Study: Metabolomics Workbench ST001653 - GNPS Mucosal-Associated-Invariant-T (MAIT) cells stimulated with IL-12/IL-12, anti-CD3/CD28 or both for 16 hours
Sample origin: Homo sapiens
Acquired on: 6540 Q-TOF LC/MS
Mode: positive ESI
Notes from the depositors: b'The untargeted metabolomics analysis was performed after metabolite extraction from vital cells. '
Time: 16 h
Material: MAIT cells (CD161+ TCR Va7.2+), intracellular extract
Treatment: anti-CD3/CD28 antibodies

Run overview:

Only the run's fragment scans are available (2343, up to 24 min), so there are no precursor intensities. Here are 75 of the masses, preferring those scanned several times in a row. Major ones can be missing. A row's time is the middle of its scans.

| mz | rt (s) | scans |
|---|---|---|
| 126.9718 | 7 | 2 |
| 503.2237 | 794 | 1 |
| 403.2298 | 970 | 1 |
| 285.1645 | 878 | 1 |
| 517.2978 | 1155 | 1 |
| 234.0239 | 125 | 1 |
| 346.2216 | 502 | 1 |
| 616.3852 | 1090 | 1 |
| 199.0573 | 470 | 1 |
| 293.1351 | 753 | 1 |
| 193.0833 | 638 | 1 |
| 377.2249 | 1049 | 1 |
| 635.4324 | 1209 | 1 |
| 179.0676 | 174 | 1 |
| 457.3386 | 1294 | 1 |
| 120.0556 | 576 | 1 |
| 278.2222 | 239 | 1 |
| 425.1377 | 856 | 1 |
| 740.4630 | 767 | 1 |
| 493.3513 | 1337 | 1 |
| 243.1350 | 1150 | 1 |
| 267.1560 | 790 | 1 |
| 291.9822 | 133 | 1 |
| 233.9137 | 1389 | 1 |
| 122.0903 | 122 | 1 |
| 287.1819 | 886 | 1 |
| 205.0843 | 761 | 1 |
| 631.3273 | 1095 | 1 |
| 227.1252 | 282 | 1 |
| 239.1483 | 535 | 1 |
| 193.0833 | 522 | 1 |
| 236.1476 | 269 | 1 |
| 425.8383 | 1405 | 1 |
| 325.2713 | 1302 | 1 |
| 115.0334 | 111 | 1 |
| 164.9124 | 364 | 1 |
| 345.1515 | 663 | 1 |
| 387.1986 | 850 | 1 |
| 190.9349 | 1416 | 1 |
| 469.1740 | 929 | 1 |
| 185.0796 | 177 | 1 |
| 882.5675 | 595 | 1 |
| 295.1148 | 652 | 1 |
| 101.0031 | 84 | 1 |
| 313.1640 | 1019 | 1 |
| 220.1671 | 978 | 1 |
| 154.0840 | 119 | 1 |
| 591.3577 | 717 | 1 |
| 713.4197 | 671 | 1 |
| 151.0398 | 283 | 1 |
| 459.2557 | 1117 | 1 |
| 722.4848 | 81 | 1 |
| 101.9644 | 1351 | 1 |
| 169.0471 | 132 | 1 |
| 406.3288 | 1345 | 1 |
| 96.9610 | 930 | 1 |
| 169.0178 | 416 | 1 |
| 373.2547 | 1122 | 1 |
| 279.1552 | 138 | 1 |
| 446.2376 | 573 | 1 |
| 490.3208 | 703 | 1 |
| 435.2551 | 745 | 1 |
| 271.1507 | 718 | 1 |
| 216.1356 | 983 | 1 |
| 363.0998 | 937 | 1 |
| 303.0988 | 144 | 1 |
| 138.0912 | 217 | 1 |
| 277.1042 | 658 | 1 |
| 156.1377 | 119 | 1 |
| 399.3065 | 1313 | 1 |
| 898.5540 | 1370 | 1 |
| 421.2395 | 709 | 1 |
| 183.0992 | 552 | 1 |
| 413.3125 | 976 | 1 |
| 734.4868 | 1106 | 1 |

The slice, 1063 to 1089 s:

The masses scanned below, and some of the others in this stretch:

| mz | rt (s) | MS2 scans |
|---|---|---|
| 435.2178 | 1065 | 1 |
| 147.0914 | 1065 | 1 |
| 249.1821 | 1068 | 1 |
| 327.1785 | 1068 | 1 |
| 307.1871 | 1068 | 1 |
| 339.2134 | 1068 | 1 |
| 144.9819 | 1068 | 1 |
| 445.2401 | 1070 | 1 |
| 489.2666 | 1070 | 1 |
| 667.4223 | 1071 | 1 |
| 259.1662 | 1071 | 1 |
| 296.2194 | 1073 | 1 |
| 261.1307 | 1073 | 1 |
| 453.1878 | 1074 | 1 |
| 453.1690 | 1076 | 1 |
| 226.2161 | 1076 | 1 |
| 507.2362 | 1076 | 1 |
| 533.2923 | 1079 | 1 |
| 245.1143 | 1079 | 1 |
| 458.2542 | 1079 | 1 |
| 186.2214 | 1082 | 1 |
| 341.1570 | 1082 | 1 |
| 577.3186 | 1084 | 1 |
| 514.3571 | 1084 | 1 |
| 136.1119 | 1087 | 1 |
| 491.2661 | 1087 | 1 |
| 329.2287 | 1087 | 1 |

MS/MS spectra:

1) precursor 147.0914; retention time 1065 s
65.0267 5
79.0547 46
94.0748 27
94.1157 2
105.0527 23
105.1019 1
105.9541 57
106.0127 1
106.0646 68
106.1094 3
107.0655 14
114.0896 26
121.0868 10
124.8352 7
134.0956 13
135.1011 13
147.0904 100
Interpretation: Ion formula C9H11N2+; adduct and structure open.

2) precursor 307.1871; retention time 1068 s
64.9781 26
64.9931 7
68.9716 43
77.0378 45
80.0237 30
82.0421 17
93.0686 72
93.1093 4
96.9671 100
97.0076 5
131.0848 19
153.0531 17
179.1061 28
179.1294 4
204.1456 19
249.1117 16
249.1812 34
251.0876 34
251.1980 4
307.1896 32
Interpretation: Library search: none. No confident formula. By mass alone: 80.0237 C3H2N3+, 77.0378 C6H5+.

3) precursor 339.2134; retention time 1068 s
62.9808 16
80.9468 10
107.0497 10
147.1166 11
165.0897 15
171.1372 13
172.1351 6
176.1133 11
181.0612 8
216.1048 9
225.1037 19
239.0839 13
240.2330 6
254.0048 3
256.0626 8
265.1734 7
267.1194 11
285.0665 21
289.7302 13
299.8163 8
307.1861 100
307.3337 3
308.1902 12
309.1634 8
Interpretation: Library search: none. No confident formula. Precursor loses CH4O to 307.1861. By mass alone: 147.1166 C11H15+, 107.0497 C7H7O+.

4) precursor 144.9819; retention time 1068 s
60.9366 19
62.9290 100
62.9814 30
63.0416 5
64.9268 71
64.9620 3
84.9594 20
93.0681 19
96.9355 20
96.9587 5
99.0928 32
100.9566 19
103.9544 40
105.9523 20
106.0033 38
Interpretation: Reads as inorganic or metal-containing ion.

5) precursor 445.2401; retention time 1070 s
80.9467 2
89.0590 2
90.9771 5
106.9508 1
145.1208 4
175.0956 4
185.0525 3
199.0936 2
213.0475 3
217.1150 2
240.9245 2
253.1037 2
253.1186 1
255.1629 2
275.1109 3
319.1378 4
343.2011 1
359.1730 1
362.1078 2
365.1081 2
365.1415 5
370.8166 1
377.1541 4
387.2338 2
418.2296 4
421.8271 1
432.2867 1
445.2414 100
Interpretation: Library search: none. No confident formula. Precursor loses HCN to 418.2296. By mass alone: 89.0590 C4H9O2+. Often a marker: 89.0590 (polyethylene glycol unit); isomers are possible.

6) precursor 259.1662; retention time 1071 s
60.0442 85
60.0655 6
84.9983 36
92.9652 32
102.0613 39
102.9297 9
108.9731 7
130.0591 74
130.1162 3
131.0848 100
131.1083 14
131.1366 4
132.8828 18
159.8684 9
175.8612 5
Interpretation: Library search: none. No confident formula. By mass alone: 60.0442 C2H6NO+.

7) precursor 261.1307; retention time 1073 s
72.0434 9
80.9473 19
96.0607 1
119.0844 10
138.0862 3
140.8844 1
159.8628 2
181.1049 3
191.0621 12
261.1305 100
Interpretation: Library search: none. No confident formula. By mass alone: 119.0844 C9H11+, 72.0434 C3H6NO+.

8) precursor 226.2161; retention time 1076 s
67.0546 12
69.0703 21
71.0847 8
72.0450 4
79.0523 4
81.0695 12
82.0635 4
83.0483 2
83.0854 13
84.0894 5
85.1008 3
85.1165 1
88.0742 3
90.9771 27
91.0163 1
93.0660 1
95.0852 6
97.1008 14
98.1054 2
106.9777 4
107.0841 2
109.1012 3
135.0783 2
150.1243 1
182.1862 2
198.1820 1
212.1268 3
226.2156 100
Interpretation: Ion formula C14H28NO+; adduct and structure open.

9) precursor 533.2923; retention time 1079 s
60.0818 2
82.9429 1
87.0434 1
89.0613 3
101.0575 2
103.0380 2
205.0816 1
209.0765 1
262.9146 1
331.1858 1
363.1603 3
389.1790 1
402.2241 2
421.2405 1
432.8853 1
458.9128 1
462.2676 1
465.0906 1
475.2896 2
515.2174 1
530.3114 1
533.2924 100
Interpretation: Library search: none. No confident formula. By mass alone: 103.0380 C4H7O3+, 87.0434 C4H7O2+.

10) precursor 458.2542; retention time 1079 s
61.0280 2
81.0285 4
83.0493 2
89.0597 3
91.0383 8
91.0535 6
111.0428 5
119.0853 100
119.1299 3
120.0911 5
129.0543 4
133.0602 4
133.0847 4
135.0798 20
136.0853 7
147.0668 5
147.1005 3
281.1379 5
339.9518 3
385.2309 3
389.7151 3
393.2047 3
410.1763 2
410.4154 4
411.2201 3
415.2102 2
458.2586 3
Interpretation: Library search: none. No confident formula. By mass alone: 119.0853 C9H11+, 91.0535 C7H7+, 91.0383 C3H7O3+.

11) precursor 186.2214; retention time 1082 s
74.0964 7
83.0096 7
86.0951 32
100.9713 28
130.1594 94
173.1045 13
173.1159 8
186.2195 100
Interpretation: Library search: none. No confident formula. Precursor loses C4H8 to 130.1594. By mass alone: 130.1594 C8H20N+, 74.0964 C4H12N+.

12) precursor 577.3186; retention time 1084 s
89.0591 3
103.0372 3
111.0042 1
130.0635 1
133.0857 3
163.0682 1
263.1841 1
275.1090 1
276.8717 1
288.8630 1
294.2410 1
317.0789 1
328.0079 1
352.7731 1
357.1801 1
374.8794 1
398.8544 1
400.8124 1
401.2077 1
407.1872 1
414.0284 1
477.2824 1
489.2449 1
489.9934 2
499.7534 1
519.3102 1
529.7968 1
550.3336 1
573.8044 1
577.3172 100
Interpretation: Tentative composition C26H50NaO12+. This spectrum alone may not be enough to confirm it.

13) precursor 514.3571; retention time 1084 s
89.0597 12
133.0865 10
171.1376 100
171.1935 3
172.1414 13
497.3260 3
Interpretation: Fragments: 171.1376 C10H19O2+, 133.0865 C6H13O3+, 89.0597 C4H9O2+. [M+NH4]+ of C24H48O10; best candidate, uncertain: CCCCCCCC(=O)OCCOCCOCCOCCOCCOCCOCCOCCO.
Chance of each structure for C24H48O10 [M+NH4]+:
- CCCCCCCC(=O)OCCOCCOCCOCCOCCOCCOCCOCCO (68%)
- not listed (32%)

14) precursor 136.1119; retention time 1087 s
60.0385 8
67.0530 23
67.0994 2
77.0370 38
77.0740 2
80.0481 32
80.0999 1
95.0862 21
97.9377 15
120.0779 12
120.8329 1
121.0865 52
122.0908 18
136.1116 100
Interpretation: Ion formula C9H14N+; adduct and structure open.

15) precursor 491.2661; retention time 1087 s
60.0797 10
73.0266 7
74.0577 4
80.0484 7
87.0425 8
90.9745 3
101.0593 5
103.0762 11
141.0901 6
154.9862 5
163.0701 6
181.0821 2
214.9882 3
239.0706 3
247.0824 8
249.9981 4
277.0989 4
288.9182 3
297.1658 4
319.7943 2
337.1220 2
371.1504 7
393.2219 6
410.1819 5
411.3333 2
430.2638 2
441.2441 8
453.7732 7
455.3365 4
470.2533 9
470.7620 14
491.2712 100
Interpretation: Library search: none. No confident formula. By mass alone: 80.0484 C5H6N+, 60.0797 C3H10N+.

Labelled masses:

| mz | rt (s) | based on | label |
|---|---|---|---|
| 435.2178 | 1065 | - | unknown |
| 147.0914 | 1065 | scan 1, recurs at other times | probably C9H11N2+ (perhaps background, or a peak's tail) |
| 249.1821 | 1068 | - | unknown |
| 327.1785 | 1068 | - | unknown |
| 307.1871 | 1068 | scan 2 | unknown |
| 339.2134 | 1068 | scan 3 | unknown |
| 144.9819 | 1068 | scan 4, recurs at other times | probably an inorganic or metal-containing ion (perhaps background, or a peak's tail) |
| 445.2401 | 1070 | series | likely a PEG-type polymer or detergent, in a series 44.026 Da apart in neutral mass |
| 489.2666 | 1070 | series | likely a PEG-type polymer or detergent, in a series 44.026 Da apart in neutral mass |
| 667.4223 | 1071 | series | likely a PEG-type polymer or detergent, in a series 44.026 Da apart in neutral mass |
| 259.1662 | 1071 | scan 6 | unknown |
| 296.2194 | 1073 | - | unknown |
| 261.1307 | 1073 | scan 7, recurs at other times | unknown (perhaps background, or a peak's tail) |
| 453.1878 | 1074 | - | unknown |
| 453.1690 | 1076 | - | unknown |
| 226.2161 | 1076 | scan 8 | C14H28NO+ |
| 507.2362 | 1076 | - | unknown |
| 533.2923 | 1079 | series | likely a PEG-type polymer or detergent, in a series 44.026 Da apart in neutral mass |
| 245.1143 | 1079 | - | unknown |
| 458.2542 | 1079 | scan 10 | unknown |
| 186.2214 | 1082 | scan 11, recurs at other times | unknown (perhaps background, or a peak's tail) |
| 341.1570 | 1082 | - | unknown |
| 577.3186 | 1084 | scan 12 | tentatively C26H50NaO12+, in a PEG-type series, so probably a contaminant |
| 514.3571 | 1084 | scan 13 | tentatively CCCCCCCC(=O)OCCOCCOCCOCCOCCOCCOCCOCCO, C24H48O10 [M+NH4]+, usually a lab contaminant |
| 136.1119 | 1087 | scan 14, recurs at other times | probably C9H14N+ (perhaps background, or a peak's tail) |
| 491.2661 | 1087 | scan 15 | unknown |
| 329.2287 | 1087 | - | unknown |